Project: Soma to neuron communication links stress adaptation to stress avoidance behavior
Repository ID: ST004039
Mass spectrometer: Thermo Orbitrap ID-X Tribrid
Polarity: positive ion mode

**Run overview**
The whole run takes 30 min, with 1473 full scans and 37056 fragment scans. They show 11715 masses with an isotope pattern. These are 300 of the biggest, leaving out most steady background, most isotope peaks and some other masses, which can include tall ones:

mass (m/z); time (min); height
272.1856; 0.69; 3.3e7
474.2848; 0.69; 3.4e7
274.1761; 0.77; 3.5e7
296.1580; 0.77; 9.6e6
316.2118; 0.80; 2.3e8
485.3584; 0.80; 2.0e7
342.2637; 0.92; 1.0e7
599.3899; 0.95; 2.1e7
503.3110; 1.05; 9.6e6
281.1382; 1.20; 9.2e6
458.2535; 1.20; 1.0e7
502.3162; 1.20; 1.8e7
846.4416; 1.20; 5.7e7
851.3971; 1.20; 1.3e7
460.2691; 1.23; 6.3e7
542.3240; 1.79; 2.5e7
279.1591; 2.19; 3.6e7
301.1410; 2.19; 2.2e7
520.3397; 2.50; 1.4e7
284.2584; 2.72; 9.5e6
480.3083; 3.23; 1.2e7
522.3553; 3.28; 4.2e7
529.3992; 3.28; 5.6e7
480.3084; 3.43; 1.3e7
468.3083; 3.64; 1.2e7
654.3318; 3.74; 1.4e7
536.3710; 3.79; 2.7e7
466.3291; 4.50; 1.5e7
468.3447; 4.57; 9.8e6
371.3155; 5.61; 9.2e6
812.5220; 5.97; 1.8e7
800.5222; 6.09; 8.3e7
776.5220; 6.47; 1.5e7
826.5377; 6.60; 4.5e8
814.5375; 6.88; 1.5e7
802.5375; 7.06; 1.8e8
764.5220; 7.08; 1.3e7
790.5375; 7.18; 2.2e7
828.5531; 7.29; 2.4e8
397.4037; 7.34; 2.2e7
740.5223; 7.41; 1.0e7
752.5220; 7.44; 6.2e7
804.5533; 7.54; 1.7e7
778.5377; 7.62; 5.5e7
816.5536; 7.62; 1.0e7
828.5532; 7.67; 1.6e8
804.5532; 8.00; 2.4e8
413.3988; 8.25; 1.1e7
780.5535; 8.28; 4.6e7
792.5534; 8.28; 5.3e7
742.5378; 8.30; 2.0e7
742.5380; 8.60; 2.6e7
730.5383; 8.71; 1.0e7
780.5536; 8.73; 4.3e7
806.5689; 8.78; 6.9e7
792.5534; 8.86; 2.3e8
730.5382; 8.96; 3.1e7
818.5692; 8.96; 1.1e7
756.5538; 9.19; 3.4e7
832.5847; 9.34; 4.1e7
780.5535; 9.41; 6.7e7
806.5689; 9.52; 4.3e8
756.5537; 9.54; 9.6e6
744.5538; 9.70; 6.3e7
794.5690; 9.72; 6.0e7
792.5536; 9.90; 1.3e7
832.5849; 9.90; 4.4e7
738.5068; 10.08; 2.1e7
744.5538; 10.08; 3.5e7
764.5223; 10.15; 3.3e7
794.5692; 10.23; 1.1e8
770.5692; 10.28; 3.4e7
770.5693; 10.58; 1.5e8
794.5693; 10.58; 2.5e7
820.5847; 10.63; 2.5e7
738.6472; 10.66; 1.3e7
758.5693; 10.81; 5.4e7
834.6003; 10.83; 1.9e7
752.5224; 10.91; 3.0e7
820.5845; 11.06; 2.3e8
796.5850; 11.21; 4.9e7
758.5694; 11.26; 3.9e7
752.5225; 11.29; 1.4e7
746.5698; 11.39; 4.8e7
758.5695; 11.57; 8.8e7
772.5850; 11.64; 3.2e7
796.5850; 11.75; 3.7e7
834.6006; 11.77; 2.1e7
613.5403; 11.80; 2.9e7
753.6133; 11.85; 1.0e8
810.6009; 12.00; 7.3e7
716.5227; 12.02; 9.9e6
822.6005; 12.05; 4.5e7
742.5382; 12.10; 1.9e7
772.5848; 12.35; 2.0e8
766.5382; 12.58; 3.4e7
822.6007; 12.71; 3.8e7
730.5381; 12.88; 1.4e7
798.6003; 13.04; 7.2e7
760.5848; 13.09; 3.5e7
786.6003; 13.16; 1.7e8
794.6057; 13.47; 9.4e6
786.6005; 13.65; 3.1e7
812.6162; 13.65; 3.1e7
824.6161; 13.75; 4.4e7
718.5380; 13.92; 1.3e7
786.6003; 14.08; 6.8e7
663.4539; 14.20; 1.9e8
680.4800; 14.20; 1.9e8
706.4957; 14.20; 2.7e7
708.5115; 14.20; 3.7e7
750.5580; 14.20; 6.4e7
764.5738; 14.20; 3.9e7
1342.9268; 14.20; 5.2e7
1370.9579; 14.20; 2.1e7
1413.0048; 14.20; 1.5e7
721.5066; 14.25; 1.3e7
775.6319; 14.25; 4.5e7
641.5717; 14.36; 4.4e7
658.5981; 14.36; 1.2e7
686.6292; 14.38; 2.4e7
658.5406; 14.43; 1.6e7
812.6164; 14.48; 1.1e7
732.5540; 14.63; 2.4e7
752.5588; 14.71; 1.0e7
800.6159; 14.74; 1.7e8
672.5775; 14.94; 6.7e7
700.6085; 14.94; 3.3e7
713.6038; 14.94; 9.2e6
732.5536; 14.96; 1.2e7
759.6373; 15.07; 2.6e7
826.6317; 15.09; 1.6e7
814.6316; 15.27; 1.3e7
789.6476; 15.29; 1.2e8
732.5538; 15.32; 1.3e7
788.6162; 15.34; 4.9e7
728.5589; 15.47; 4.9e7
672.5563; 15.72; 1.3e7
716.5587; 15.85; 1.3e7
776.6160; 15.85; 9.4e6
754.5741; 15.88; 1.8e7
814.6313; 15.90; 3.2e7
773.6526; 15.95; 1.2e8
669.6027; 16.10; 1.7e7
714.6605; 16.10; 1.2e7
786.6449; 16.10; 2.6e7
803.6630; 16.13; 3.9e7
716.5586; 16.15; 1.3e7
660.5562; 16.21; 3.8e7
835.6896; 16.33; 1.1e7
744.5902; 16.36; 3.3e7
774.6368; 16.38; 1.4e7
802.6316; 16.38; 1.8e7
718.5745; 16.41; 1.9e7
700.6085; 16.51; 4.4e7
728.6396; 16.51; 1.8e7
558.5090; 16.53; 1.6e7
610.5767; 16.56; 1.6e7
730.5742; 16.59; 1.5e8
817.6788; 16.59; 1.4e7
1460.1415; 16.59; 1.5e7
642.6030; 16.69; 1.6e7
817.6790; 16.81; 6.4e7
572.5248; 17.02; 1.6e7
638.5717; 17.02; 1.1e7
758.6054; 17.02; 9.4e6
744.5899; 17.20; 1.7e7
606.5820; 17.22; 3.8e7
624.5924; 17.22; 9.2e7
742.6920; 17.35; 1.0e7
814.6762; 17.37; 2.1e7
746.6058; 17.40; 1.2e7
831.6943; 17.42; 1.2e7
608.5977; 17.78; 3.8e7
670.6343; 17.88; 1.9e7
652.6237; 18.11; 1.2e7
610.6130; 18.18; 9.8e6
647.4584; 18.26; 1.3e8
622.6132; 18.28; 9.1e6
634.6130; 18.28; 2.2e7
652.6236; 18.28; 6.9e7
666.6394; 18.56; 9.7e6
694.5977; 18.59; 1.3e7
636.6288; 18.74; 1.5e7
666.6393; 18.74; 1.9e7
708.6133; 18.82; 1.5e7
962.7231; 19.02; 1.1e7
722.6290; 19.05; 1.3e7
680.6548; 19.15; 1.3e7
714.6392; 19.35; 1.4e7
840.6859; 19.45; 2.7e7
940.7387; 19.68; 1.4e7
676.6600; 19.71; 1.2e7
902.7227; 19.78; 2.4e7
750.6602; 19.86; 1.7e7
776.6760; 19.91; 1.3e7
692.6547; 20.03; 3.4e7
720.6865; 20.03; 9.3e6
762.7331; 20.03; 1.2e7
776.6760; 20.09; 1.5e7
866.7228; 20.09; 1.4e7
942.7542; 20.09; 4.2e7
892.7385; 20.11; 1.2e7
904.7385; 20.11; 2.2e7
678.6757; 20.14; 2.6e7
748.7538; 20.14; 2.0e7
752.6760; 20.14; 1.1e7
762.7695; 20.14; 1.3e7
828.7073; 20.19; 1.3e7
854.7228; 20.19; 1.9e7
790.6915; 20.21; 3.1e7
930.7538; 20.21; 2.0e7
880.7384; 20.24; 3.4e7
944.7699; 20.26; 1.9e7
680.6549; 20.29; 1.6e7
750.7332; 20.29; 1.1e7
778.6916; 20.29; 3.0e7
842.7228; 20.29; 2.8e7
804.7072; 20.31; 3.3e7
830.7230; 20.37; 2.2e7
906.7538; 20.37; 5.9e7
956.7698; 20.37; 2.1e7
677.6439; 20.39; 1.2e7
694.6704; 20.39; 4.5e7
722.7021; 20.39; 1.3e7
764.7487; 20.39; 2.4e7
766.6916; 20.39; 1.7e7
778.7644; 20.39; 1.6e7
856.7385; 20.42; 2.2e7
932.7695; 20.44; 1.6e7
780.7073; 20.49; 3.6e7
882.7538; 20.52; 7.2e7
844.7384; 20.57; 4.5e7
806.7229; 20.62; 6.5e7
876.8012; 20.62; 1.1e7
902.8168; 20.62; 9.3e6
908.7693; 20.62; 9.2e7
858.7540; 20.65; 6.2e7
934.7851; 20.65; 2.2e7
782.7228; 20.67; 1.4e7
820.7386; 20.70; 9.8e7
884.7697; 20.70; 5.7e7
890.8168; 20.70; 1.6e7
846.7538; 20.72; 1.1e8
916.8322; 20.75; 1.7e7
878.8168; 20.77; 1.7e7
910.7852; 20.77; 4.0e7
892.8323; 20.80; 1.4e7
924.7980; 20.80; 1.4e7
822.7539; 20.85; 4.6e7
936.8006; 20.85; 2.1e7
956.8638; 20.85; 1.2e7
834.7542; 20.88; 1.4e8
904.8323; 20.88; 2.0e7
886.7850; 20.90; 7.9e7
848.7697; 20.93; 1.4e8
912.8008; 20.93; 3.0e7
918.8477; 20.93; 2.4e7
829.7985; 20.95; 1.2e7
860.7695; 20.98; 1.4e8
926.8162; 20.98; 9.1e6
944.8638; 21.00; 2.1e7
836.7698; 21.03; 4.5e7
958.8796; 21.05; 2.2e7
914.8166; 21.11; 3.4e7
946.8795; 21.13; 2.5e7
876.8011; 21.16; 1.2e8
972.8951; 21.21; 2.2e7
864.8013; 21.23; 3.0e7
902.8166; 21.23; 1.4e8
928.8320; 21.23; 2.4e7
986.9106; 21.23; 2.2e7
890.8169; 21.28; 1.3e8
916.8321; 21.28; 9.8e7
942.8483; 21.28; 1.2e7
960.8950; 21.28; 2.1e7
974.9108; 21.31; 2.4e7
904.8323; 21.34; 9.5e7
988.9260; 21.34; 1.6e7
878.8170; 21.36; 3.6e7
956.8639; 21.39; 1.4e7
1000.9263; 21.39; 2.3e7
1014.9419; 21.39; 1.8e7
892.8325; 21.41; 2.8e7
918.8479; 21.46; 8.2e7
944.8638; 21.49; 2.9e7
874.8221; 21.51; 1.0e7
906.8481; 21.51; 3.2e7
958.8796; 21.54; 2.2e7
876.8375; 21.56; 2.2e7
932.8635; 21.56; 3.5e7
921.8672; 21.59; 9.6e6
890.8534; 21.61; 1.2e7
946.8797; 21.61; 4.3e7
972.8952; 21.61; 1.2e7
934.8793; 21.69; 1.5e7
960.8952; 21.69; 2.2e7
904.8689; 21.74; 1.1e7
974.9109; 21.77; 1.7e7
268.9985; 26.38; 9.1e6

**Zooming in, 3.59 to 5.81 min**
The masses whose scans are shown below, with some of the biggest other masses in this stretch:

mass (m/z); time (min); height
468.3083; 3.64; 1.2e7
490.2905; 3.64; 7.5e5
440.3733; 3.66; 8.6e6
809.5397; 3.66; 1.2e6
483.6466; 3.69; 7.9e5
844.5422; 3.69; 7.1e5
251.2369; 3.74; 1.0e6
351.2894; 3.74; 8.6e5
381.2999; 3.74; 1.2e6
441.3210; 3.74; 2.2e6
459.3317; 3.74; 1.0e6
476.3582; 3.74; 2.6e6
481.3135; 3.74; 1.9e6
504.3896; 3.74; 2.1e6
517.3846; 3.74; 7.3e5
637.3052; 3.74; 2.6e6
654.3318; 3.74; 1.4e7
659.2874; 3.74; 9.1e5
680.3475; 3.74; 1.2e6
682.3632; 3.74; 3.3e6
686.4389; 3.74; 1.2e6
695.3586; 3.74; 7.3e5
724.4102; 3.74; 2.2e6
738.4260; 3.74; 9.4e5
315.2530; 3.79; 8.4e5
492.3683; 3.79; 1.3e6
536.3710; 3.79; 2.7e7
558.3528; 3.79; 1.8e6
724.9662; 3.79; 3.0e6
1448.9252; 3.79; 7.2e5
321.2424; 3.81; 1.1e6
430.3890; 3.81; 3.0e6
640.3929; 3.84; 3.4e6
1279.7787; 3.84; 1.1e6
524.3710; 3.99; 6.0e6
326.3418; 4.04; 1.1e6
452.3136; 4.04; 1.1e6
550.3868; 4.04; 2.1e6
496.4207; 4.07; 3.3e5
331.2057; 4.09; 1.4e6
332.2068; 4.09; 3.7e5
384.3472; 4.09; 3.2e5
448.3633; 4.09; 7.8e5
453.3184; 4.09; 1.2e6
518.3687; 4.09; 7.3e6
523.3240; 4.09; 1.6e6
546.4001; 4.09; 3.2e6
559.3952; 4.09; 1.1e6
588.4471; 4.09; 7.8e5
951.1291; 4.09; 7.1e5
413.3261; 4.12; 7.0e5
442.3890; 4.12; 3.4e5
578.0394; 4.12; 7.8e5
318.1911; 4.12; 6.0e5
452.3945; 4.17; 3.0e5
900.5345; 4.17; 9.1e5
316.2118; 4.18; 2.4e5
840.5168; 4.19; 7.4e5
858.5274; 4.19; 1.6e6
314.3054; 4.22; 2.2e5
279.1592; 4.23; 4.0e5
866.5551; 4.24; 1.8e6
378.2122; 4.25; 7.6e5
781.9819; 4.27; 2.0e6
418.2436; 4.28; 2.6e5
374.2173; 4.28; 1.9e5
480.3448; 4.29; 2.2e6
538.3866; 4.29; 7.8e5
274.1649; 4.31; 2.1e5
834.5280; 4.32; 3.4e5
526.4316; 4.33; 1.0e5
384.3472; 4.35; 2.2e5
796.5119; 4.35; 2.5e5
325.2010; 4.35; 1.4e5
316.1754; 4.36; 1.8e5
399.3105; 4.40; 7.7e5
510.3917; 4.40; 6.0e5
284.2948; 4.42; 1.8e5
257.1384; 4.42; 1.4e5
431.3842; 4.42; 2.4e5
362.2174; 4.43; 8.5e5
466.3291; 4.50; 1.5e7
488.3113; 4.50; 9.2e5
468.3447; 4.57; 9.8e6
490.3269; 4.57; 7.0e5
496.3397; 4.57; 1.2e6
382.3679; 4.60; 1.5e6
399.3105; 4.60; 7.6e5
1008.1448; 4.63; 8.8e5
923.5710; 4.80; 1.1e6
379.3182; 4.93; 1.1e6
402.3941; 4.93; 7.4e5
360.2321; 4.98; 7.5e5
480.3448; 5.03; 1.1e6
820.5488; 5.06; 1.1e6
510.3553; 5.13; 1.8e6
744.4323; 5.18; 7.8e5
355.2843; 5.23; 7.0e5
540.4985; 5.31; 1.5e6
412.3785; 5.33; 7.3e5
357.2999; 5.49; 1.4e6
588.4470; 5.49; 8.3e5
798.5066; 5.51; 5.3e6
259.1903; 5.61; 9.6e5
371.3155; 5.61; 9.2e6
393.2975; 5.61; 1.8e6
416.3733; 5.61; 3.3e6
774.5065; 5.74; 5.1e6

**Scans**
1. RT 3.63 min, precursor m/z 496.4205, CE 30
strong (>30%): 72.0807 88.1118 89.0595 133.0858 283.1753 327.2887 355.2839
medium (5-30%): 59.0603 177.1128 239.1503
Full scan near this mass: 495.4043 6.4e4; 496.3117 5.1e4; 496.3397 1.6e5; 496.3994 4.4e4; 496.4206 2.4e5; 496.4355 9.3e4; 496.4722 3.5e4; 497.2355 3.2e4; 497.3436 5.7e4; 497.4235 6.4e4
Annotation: Tentative composition C26H58NO7+. A better scan would help confirm this. The spectrum may be mixed.
Peak formulas, by exact mass: 283.1753 = C12H27O7+

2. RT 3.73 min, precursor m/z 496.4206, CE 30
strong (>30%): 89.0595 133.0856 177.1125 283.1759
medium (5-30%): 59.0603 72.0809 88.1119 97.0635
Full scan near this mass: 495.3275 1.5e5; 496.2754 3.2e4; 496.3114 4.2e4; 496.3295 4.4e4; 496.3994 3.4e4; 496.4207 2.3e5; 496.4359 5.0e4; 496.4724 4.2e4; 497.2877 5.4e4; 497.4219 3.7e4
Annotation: The ion is C26H58NO7+.

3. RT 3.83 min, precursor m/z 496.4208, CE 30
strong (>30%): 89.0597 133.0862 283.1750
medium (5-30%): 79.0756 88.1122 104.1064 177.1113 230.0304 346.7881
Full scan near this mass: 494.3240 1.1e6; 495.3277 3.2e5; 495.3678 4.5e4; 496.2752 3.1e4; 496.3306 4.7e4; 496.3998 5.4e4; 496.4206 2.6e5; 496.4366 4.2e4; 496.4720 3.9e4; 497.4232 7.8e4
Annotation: The ion is C26H58NO7+.
Peak formulas, by exact mass: 283.1750 = C12H27O7+

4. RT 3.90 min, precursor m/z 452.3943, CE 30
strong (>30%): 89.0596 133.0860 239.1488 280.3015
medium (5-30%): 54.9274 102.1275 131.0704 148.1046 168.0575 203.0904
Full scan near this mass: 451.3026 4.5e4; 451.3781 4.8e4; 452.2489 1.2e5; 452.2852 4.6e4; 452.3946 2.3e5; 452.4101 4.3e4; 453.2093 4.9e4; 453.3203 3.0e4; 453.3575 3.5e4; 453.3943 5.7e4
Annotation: The ion is C24H54NO6+. Class: Organooxygen compounds.
Peak formulas, by exact mass: 131.0704 = C6H11O3+ | 239.1488 = C10H23O6+

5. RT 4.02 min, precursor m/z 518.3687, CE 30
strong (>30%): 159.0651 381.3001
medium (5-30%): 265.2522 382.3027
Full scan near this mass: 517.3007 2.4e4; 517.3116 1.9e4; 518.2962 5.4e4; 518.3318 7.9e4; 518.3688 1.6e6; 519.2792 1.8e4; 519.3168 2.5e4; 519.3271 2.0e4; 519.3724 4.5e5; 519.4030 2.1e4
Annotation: The ion is C27H52NO8+.
Peak formulas, by exact mass: 159.0651 = C7H11O4+ | 265.2522 = C18H33O+ | 381.3001 = C23H41O4+

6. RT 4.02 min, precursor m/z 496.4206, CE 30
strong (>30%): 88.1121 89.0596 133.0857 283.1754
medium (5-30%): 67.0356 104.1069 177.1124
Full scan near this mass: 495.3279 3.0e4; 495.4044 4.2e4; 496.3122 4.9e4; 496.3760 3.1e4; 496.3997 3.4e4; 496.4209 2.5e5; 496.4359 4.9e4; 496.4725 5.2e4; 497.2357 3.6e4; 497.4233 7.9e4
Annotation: The ion is C26H58NO7+.
Peak formulas, by exact mass: 283.1754 = C12H27O7+

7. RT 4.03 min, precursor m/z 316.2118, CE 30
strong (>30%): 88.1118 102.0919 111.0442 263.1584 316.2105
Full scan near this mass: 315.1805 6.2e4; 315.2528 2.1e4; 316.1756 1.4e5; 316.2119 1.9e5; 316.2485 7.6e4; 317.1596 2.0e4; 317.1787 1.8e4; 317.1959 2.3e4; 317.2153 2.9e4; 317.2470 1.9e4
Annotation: The ion is C16H30NO5+.
Peak formulas, by exact mass: 88.1118 = C5H14N+ | 102.0919 = C5H12NO+ | 111.0442 = C6H7O2+ | 316.2105 = C16H30NO5+ precursor

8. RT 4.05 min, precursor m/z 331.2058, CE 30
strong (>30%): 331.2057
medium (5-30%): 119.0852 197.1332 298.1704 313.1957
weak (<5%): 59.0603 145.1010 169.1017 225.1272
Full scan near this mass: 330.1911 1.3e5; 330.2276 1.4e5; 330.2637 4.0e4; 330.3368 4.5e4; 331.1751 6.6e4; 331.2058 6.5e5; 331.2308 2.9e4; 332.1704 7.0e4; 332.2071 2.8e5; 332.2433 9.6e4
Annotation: C24H27O+; most likely C24H26O as [M+H]+. No structure assigned. Class: Benzene and substituted derivatives.
Ranked candidates for C24H26O [M+H]+: 2,6-bis[(3,4-dimethylphenyl)methylidene]cyclohexan-1-one, Cc1ccc(C=C2CCCC(=Cc3ccc(C)c(C)c3)C2=O)cc1C, p=0.28 | 2,6-bis[(2,4-dimethylphenyl)methylidene]cyclohexan-1-one, Cc1ccc(C=C2CCCC(=Cc3ccc(C)cc3C)C2=O)c(C)c1, p=0.07 | Cc1cc(C)cc(C=C2CCCC(=Cc3cc(C)cc(C)c3)C2=O)c1 (in silico), p=0.05 | 2,6-bis[(2,5-dimethylphenyl)methylidene]cyclohexan-1-one, Cc1ccc(C)c(C=C2CCCC(=Cc3cc(C)ccc3C)C2=O)c1, p=0.04 | something else, p=0.56
Peak formulas, by exact mass: 119.0852 = C9H11+ | 145.1010 = C11H13+ | 169.1017 = C13H13+ | 225.1272 = C16H17O+ | 298.1704 = C23H22+• | 331.2057 = C24H27O+ precursor

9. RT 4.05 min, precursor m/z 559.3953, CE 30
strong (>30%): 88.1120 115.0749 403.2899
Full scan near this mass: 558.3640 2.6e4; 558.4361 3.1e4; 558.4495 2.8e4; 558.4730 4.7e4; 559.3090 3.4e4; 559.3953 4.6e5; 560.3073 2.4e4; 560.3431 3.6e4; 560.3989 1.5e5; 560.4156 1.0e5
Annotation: The ion is C29H55N2O8+. Another ion of the same compound would help confirm this.
Peak formulas, by exact mass: 88.1120 = C5H14N+ | 115.0749 = C6H11O2+

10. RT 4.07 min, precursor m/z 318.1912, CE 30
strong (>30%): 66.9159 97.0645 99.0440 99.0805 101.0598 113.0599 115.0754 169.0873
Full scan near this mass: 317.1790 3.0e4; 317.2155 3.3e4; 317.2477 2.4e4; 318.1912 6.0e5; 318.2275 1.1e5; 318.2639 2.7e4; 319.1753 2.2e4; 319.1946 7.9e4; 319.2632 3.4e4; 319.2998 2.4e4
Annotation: Tentative composition C15H28NO6+.
Peak formulas, by exact mass: 97.0645 = C6H9O+ | 99.0440 = C5H7O2+ | 99.0805 = C6H11O+ | 101.0598 = C5H9O2+ | 113.0599 = C6H9O2+ | 115.0754 = C6H11O2+

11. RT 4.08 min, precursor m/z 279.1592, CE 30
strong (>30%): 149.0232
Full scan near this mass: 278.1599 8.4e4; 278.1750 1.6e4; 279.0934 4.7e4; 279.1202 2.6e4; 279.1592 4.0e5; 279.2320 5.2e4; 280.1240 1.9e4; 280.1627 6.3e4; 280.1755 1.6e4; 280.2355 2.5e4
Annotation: The ion is C16H23O4+. Class: Benzene and substituted derivatives.
Ranked candidates for C16H22O4 [M+H]+: Dibutyl phthalate, CCCCOC(=O)c1ccccc1C(=O)OCCCC, p=0.26 | Diisobutyl phthalate, CC(C)COC(=O)c1ccccc1C(=O)OCC(C)C, p=0.10 | Octyl hydrogen phthalate, CCCCCCCCOC(=O)c1ccccc1C(=O)O, p=0.07 | MEHP, CCCCC(CC)COC(=O)c1ccccc1C(=O)O, p=0.04 | something else, p=0.53
Peak formulas, by exact mass: 149.0232 = C8H5O3+

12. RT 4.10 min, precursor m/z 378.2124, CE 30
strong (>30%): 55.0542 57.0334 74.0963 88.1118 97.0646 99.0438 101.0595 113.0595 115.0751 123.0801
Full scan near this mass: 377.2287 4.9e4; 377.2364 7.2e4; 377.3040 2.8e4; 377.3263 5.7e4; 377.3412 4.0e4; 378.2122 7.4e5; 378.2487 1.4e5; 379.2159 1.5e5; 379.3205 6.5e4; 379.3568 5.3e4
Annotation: The ion is C17H32NO8+.
Peak formulas, by exact mass: 55.0542 = C4H7+ | 57.0334 = C3H5O+ | 97.0646 = C6H9O+ | 99.0438 = C5H7O2+ | 101.0595 = C5H9O2+ | 113.0595 = C6H9O2+ | 115.0751 = C6H11O2+ | 123.0801 = C8H11O+

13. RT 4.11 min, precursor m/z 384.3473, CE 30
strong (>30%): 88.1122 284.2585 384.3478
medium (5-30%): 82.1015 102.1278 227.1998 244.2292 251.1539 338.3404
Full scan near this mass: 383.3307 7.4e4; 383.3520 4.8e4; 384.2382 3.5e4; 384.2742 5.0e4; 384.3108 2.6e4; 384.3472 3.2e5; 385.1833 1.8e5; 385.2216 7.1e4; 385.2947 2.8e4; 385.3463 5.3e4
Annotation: C23H46NO3+; most likely C23H45NO3 as [M+H]+. No structure assigned.
Peak formulas, by exact mass: 88.1122 = C5H14N+ | 102.1278 = C6H16N+ | 227.1998 = C14H27O2+ | 284.2585 = C17H34NO2+ | 338.3404 = C22H44NO+ (loss of CH2O2) | 384.3478 = C23H46NO3+ precursor

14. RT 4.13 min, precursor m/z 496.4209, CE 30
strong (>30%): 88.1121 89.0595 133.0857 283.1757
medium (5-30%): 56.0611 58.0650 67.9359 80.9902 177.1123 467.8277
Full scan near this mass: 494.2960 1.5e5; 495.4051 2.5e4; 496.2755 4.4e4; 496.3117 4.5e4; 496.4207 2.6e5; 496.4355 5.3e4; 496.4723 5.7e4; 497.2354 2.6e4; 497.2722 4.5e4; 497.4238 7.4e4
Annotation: The ion is C26H58NO7+.

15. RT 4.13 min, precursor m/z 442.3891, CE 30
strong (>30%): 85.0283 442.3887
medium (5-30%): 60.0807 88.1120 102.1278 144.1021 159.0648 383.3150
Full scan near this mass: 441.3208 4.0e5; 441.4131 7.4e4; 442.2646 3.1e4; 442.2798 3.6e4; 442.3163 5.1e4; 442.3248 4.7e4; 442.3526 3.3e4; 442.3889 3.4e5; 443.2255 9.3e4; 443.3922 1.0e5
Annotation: [M+H]+ of CAR 19:0, C26H51NO4 (rule-based lipid annotation).
Peak formulas, by exact mass: 60.0807 = C3H10N+ | 85.0283 = C4H5O2+ | 88.1120 = C5H14N+ | 102.1278 = C6H16N+ | 144.1021 = C7H14NO2+ | 159.0648 = C7H11O4+ | 383.3150 = C23H43O4+ (loss of C3H9N) | 442.3887 = C26H52NO4+ precursor

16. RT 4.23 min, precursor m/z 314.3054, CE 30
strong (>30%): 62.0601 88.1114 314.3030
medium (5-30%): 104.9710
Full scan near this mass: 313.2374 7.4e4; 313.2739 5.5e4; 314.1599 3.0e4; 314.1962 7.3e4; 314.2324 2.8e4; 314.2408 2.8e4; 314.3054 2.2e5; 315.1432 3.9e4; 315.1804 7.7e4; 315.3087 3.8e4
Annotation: The ion is C19H40NO2+.
Peak formulas, by exact mass: 62.0601 = C2H8NO+ | 88.1114 = C5H14N+ | 314.3030 = C19H40NO2+ precursor

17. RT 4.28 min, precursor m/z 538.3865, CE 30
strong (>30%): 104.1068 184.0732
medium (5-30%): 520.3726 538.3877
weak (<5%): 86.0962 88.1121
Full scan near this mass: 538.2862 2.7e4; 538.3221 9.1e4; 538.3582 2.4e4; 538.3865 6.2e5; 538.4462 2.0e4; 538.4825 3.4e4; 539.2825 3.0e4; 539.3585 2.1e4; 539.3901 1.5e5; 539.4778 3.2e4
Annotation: Level 3: LPC 19:0 | C27H56NO7P | [M+H]+.
Peak formulas, by exact mass: 86.0962 = C5H12N+ | 88.1121 = C5H14N+ | 104.1068 = C5H14NO+ | 184.0732 = C5H15NO4P+ | 538.3877 = C27H57NO7P+ precursor

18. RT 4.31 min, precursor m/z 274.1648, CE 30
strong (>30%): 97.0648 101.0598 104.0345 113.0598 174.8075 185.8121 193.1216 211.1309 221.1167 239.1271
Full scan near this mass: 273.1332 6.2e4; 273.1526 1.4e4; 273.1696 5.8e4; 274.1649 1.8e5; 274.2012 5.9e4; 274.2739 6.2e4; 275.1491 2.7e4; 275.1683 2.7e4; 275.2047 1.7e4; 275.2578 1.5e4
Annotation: The ion is C13H24NO5+.
Peak formulas, by exact mass: 97.0648 = C6H9O+ | 101.0598 = C5H9O2+ | 113.0598 = C6H9O2+ | 193.1216 = C12H17O2+ | 221.1167 = C13H17O3+ (loss of 2 H2O + NH3) | 239.1271 = C13H19O4+ (loss of H2O + NH3)

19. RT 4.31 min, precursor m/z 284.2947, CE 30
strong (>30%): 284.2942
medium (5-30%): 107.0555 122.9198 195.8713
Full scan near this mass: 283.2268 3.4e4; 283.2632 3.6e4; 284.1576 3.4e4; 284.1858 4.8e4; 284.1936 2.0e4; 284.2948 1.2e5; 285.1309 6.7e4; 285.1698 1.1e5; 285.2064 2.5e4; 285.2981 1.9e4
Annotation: Tentative composition C18H38NO+.

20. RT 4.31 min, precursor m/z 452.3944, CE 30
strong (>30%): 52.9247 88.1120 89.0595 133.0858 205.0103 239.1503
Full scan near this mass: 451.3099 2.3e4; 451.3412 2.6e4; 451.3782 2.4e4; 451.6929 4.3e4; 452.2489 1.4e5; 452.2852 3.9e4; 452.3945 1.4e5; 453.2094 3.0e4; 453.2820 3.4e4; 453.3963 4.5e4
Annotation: Tentative composition C24H54NO6+. Class: Organooxygen compounds. The spectrum may be mixed.

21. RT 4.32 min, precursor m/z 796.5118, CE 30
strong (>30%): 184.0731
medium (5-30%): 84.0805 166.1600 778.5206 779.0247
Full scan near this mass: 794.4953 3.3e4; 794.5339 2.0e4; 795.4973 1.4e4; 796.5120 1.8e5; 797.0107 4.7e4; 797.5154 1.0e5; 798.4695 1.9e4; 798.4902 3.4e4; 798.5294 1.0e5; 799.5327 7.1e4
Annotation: The ion is C43H75NO10P+. Class: Glycerophospholipids.
Ranked candidates for C43H75NO10P [M]+: CCCc1cc(C)c(CCCCCCCCC(=O)OCC(COP(=O)(O)OCC[N+](C)(C)C)OC(=O)CCCCCCCCc2oc(CCC)c(C)c2C)o1 (in silico), p=0.06 | CCCc1cc(C)c(CCCCCCCCC(=O)OC(COC(=O)CCCCCCCCc2oc(CCC)c(C)c2C)COP(=O)(O)OCC[N+](C)(C)C)o1 (in silico), p=0.05 | something else, p=0.89
Peak formulas, by exact mass: 84.0805 = C5H10N+ | 184.0731 = C5H15NO4P+

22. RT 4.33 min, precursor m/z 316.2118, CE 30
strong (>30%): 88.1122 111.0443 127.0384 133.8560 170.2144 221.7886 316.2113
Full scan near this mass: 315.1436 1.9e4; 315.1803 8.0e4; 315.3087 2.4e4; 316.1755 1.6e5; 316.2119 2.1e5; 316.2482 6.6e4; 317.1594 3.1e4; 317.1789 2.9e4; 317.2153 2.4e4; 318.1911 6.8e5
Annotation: Tentative composition C16H30NO5+. A better scan would help confirm this. The spectrum may be mixed.
Peak formulas, by exact mass: 88.1122 = C5H14N+ | 111.0443 = C6H7O2+ | 127.0384 = C6H7O3+ | 316.2113 = C16H30NO5+ precursor

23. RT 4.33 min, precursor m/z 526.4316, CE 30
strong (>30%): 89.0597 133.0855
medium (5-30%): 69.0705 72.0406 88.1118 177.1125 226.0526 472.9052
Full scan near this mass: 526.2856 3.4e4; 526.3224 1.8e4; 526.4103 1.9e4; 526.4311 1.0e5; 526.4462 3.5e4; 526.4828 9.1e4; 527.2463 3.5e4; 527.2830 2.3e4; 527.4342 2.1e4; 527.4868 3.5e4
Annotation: Tentative composition C27H60NO8+. The spectrum may be mixed.
Peak formulas, by exact mass: 69.0705 = C5H9+

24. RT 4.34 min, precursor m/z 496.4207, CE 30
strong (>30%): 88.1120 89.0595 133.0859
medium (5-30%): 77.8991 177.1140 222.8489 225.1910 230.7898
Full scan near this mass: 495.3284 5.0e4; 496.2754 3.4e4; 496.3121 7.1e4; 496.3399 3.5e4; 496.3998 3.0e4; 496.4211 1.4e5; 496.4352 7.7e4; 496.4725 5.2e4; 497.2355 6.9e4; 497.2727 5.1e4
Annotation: Tentative composition C26H58NO7+. The spectrum may be mixed.

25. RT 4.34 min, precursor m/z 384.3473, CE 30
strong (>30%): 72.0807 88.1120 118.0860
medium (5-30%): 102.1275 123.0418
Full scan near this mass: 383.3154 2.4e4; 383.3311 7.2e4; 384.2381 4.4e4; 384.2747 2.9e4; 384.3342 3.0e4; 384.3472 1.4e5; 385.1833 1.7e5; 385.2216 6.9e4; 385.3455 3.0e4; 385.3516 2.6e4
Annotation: Likely N-Stearoyl valine, CCCCCCCCCCCCCCCCCC(=O)NC(C(=O)O)C(C)C or a close isomer (C23H45NO3, [M+H]+). Class: Carboxylic acids and derivatives. The spectrum may be mixed.
Ranked candidates for C23H45NO3 [M+H]+: N-Stearoyl valine, CCCCCCCCCCCCCCCCCC(=O)NC(C(=O)O)C(C)C, p=0.18 | 2-(octadecanoylamino)pentanoic acid, CCCCCCCCCCCCCCCCCC(=O)NC(CCC)C(=O)O, p=0.05 | something else, p=0.77
Peak formulas, by exact mass: 72.0807 = C4H10N+ | 88.1120 = C5H14N+ | 102.1275 = C6H16N+ | 118.0860 = C5H12NO2+

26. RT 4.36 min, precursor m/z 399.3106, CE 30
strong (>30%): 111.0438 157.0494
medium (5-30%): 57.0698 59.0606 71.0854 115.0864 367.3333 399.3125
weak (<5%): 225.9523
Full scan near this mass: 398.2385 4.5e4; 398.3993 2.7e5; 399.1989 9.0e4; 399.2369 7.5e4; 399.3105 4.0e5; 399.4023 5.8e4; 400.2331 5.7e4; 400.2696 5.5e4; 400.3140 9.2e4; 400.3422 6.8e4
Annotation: C23H43O5+; most likely C23H42O5 as [M+H]+. No structure assigned. Class: Fatty Acyls.
Peak formulas, by exact mass: 57.0698 = C4H9+ | 71.0854 = C5H11+ | 111.0438 = C6H7O2+ | 157.0494 = C7H9O4+ | 399.3125 = C23H43O5+ precursor

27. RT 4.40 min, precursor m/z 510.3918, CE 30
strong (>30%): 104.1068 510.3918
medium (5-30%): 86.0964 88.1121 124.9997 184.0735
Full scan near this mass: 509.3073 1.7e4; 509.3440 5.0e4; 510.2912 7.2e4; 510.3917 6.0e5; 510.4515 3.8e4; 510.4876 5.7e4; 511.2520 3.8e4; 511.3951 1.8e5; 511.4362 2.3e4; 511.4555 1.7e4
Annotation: [M+H]+ of LPC O-18:0, C26H56NO6P; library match, given at the level the spectrum supports. Branching and the place of the chain on the backbone are not determined. Belongs to ether lysophosphatidylcholine.
Peak formulas, by exact mass: 86.0964 = C5H12N+ | 104.1068 = C5H14NO+ | 124.9997 = C2H6O4P+ | 184.0735 = C5H15NO4P+ | 510.3918 = C26H57NO6P+ precursor

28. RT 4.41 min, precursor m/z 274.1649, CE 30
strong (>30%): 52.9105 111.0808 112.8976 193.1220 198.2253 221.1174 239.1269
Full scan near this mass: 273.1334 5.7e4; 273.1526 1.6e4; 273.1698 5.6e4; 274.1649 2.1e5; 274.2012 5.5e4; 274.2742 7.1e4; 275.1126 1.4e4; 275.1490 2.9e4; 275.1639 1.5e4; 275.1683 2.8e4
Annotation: Tentative composition C13H24NO5+.
Peak formulas, by exact mass: 111.0808 = C7H11O+ | 193.1220 = C12H17O2+ | 221.1174 = C13H17O3+ (loss of 2 H2O + NH3) | 239.1269 = C13H19O4+ (loss of H2O + NH3)

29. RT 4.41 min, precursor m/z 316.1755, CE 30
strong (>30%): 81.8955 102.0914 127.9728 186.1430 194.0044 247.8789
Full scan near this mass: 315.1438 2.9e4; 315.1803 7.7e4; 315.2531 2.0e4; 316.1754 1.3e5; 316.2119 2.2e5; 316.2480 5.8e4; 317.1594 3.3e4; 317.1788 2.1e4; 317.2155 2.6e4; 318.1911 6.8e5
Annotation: Tentative composition C15H26NO6+. The spectrum may be mixed.

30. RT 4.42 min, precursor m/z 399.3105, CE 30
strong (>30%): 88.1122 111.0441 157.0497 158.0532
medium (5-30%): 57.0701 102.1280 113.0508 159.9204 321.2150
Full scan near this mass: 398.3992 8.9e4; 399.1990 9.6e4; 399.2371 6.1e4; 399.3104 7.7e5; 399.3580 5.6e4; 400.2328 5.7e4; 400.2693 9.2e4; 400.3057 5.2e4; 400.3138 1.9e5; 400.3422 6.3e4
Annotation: C23H43O5+; most likely C23H42O5 as [M+H]+. No structure assigned. Class: Fatty Acyls.
Peak formulas, by exact mass: 57.0701 = C4H9+ | 111.0441 = C6H7O2+ | 157.0497 = C7H9O4+

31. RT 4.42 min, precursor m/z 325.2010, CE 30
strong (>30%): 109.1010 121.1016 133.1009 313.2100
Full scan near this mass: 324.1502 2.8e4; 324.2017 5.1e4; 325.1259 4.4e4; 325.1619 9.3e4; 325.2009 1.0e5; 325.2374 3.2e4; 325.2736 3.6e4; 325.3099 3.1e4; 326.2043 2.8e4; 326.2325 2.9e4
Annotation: The ion is C18H29O5+. A better scan would help confirm this. The spectrum may be mixed.
Peak formulas, by exact mass: 109.1010 = C8H13+ | 121.1016 = C9H13+ | 133.1009 = C10H13+

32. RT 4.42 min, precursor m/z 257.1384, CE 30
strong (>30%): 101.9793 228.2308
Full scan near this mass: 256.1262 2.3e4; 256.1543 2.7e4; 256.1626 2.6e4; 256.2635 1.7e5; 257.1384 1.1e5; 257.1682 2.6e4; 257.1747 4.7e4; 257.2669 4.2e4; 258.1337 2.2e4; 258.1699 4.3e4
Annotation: Tentative composition C13H21O5+. Another ion of the same compound would help confirm this. The spectrum may be mixed.

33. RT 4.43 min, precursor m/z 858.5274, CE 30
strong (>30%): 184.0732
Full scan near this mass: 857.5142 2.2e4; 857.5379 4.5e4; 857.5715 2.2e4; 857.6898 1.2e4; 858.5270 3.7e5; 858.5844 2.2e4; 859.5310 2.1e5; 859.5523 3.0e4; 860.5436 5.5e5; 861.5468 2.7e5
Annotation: Tentative composition C46H78NNaO10P+. Another ion of the same compound would help confirm this.

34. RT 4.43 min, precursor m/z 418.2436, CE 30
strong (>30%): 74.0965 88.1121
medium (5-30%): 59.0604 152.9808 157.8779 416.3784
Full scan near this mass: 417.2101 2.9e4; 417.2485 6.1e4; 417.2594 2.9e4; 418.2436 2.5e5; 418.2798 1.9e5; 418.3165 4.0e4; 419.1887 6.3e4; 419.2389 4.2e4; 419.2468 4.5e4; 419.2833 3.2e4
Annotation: By mass alone: 88.1121 C5H14N+, 74.0965 C4H12N+, 59.0604 C2H7N2+. The spectrum may be mixed.

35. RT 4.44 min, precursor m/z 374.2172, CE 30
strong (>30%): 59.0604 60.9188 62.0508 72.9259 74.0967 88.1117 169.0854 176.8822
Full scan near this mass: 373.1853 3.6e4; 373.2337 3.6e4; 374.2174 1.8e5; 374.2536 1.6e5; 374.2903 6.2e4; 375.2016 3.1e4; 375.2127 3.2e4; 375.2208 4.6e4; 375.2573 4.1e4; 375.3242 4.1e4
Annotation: Tentative composition C18H32NO7+. A better scan would help confirm this. Much of the strong signal is not assigned to this ion. The spectrum may be mixed.

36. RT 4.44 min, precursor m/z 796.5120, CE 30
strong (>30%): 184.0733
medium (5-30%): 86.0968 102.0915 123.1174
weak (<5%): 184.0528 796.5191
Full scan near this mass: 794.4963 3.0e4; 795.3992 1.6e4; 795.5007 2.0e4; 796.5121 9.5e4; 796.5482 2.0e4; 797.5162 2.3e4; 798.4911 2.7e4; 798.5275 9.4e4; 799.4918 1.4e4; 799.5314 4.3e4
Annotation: Likely the lipid PS 37:5 (C43H74NO10P, [M+H]+).
Peak formulas, by exact mass: 86.0968 = C5H12N+ | 102.0915 = C5H12NO+ | 123.1174 = C9H15+ | 184.0733 = C5H15NO4P+ | 796.5191 = C43H75NO10P+ precursor

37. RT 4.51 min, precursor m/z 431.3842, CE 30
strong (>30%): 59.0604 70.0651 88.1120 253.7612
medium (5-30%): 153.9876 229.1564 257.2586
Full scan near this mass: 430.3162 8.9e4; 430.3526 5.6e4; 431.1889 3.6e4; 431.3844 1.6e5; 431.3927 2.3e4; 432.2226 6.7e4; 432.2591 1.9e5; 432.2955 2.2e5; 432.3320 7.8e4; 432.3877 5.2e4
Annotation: Formula candidates: C24H51N2O4+, score 0.55. Assuming C24H51N2O4+: assigned ions: 257.2586 C15H33N2O+, 88.1120 C5H14N+, 70.0651 C4H8N+, 59.0604 C2H7N2+.

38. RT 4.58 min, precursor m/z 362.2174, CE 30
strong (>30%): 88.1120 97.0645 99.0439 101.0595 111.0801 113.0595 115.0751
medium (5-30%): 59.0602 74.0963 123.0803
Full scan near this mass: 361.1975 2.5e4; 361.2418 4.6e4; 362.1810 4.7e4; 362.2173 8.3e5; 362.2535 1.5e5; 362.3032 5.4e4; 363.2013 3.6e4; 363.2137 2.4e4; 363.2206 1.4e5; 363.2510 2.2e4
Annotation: Tentative composition C17H32NO7+.
Ranked candidates for C17H28O7 [M+NH4]+: Monic acid A, CC(=CC(=O)O)CC1OCC(CC2OC2C(C)C(C)O)C(O)C1O, p=0.13 | something else, p=0.87
Peak formulas, by exact mass: 74.0963 = C4H12N+ | 88.1120 = C5H14N+ | 97.0645 = C6H9O+ | 99.0439 = C5H7O2+ | 101.0595 = C5H9O2+ | 111.0801 = C7H11O+ | 113.0595 = C6H9O2+ | 115.0751 = C6H11O2+ | 123.0803 = C8H11O+

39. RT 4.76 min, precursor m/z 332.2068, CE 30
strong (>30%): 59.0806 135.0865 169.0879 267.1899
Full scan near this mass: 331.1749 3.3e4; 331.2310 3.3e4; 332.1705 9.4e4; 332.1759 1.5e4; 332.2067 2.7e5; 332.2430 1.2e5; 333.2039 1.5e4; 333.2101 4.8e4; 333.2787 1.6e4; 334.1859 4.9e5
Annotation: Tentative composition C16H30NO6+. Another ion of the same compound would help confirm this.

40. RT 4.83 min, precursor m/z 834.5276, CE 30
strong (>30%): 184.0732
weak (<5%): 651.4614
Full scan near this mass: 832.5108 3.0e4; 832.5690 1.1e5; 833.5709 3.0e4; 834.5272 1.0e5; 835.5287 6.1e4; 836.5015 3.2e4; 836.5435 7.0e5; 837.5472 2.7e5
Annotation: C46H77NO10P+; most likely C46H76NO10P as [M+H]+. No structure assigned.
Ranked candidates for C46H76NO10P [M+H]+: CCC=CC(O)CC=CC=CCC=CCC=CCCCC(=O)OCC(COP(=O)([O-])OCC[N+](C)(C)C)OC(=O)CCCCCCCCc1oc(CCC)c(C)c1C, p=0.08 | CCC=CCC=CCC(O)C=CC=CCC=CCCCC(=O)OCC(COP(=O)([O-])OCC[N+](C)(C)C)OC(=O)CCCCCCCCc1oc(CCC)c(C)c1C, p=0.04 | CCC=CCC=CCC=CCC=CC=CC(O)CCCC(=O)OCC(COP(=O)([O-])OCC[N+](C)(C)C)OC(=O)CCCCCCCCc1oc(CCC)c(C)c1C, p=0.03 | something else, p=0.85
Peak formulas, by exact mass: 184.0732 = C5H15NO4P+ | 651.4614 = C41H63O6+

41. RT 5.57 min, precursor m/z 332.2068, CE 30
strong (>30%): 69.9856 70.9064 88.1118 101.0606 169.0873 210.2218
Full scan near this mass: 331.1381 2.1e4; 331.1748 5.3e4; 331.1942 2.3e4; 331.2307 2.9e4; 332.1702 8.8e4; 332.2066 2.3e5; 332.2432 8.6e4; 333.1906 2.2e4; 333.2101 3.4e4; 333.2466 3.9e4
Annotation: Tentative composition C16H30NO6+. A better scan would help confirm this.

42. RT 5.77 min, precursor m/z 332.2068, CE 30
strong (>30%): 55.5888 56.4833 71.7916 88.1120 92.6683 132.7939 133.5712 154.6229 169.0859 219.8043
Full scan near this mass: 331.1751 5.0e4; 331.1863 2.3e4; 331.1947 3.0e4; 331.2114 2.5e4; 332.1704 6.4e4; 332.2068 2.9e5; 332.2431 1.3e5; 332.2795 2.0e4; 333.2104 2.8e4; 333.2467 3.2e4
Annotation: Tentative composition C16H30NO6+. A better scan would help confirm this. Much of the strong signal is not assigned to this ion.

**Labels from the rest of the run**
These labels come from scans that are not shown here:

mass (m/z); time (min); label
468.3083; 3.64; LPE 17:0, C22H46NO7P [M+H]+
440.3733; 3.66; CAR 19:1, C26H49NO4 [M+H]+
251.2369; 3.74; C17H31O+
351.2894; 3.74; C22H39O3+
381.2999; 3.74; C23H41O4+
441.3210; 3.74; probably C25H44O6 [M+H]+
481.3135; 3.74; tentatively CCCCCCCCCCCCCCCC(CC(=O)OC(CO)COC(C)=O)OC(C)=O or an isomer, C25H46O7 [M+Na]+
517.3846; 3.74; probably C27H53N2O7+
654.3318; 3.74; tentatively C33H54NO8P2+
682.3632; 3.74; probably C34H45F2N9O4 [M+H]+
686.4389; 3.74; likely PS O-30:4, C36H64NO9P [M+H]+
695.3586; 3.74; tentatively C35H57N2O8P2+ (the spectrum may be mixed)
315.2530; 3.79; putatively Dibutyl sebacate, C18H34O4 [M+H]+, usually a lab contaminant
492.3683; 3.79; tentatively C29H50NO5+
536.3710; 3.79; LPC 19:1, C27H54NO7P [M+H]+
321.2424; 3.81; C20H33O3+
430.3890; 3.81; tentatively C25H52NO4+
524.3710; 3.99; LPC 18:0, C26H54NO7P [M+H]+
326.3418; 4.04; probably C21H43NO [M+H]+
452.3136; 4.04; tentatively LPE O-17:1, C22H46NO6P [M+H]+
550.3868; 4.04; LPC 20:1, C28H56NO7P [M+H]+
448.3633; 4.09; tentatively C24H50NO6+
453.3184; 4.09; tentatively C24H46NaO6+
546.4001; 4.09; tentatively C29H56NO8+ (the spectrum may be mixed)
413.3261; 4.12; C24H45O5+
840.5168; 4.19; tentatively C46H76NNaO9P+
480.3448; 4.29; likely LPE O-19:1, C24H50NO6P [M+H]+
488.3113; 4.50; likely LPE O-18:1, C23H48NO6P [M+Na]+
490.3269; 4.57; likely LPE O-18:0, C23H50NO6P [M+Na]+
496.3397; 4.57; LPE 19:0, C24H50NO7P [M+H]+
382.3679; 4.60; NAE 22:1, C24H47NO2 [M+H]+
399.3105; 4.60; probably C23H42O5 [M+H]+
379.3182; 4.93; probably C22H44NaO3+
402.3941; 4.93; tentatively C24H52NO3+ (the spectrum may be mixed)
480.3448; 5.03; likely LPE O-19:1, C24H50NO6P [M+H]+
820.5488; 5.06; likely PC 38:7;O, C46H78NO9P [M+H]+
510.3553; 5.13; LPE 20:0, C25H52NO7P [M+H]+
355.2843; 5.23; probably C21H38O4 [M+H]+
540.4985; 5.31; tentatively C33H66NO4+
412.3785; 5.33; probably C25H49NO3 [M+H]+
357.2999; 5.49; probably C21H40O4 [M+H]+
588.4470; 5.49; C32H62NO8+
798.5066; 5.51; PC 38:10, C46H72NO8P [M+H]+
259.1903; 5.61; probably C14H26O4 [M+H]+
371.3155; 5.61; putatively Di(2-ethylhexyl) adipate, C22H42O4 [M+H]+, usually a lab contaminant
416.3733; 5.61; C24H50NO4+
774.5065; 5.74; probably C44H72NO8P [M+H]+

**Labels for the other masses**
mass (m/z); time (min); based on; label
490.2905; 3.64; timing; probably [M+Na]+ of the molecule that gives 468.3083 (LPE 17:0)
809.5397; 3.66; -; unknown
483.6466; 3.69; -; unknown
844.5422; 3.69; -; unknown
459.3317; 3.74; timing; probably [M+H]+ of the molecule that gives 481.3135 (C25H46O7)
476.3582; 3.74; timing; probably [M+NH4]+ of the molecule that gives 481.3135 (C25H46O7)
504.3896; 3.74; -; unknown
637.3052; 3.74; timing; probably [M+H]+ of the molecule that gives 654.3318 (tentatively C33H50O8P2)
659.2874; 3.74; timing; probably [M+Na]+ of the molecule that gives 654.3318 (tentatively C33H50O8P2)
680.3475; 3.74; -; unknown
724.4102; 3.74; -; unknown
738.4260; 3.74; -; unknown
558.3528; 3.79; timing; probably [M+Na]+ of the molecule that gives 536.3710 (LPC 19:1)
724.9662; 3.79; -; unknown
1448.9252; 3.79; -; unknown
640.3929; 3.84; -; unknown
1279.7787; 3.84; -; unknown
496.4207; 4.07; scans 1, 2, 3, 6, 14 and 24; tentatively C26H58NO7+ (the spectrum may be mixed)
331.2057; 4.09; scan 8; probably C24H26O [M+H]+
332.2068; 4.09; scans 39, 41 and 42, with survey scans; probably an isotope peak of 331.2057, and not the ion that its scan alone suggests
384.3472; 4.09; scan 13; probably C23H45NO3 [M+H]+
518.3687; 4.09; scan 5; C27H52NO8+
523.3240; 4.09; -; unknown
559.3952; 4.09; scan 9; probably C29H55N2O8+
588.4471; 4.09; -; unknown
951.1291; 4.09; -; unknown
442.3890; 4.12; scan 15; CAR 19:0, C26H51NO4 [M+H]+
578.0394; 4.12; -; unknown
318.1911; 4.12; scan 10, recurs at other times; tentatively C15H28NO6+ (perhaps background, or a peak's tail)
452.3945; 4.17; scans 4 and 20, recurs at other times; C24H54NO6+ (perhaps background, or a peak's tail)
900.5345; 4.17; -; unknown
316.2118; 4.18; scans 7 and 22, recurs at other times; C16H30NO5+ (perhaps background, or a peak's tail)
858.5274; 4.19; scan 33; tentatively C46H78NNaO10P+
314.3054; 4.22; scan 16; C19H40NO2+
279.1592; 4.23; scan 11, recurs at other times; C16H23O4+ (perhaps background, or a peak's tail)
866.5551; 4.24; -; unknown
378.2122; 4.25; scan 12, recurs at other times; C17H32NO8+ (perhaps background, or a peak's tail)
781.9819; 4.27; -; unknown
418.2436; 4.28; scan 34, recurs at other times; unknown (perhaps background, or a peak's tail)
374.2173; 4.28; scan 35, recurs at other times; tentatively C18H32NO7+ (the spectrum may be mixed) (perhaps background, or a peak's tail)
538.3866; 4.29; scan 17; LPC 19:0, C27H56NO7P [M+H]+
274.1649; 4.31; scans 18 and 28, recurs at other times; C13H24NO5+ (perhaps background, or a peak's tail)
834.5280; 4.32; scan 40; probably C46H76NO10P [M+H]+
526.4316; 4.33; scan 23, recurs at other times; tentatively C27H60NO8+ (the spectrum may be mixed) (perhaps background, or a peak's tail)
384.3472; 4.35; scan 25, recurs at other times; likely N-Stearoyl valine or an isomer, C23H45NO3 [M+H]+ (the spectrum may be mixed) (perhaps background, or a peak's tail)
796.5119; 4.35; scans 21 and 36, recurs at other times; likely PS 37:5, C43H74NO10P [M+H]+ (perhaps background, or a peak's tail)
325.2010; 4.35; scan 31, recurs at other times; probably C18H29O5+ (the spectrum may be mixed) (perhaps background, or a peak's tail)
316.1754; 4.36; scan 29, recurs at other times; tentatively C15H26NO6+ (the spectrum may be mixed) (perhaps background, or a peak's tail)
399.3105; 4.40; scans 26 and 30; probably C23H42O5 [M+H]+
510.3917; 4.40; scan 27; putatively LPC O-18:0, C26H56NO6P [M+H]+
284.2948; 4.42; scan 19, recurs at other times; tentatively C18H38NO+ (perhaps background, or a peak's tail)
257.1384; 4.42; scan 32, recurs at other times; tentatively C13H21O5+ (the spectrum may be mixed) (perhaps background, or a peak's tail)
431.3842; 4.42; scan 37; unknown
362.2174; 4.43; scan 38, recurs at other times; tentatively C17H32NO7+ (perhaps background, or a peak's tail)
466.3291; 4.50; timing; probably [M+H]+ of the molecule that gives 488.3113 (likely LPE O-18:1)
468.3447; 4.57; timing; probably [M+H]+ of the molecule that gives 490.3269 (likely LPE O-18:0)
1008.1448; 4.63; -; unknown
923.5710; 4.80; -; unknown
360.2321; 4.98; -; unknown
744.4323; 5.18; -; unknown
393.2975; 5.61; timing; probably [M+Na]+ of the molecule that gives 371.3155 (putatively Di(2-ethylhexyl) adipate), usually a lab contaminant

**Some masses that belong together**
- At 3.64 min, 2 masses probably come from one molecule, LPE 17:0 (C22H46NO7P): 468.3083 [M+H]+ and 490.2905 [M+Na]+.
- At 3.74 min, 3 masses probably come from one molecule, tentatively CCCCCCCCCCCCCCCC(CC(=O)OC(CO)COC(C)=O)OC(C)=O or an isomer (C25H46O7): 481.3135 [M+Na]+, 459.3317 [M+H]+ and 476.3582 [M+NH4]+.
- At 3.74 min, 3 masses probably come from one molecule, C33H50O8P2: 654.3318 [M+NH4]+, 637.3052 [M+H]+ and 659.2874 [M+Na]+.
- At 3.79 min, 2 masses probably come from one molecule, LPC 19:1 (C27H54NO7P): 536.3710 [M+H]+ and 558.3528 [M+Na]+.
- At 4.50 min, 2 masses probably come from one molecule, likely LPE O-18:1 (C23H48NO6P): 488.3113 [M+Na]+ and 466.3291 [M+H]+.
- At 4.57 min, 2 masses probably come from one molecule, likely LPE O-18:0 (C23H50NO6P): 490.3269 [M+Na]+ and 468.3447 [M+H]+.
- At 5.61 min, 2 masses probably come from one molecule, putatively Di(2-ethylhexyl) adipate (C22H42O4), usually a lab contaminant: 371.3155 [M+H]+ and 393.2975 [M+Na]+.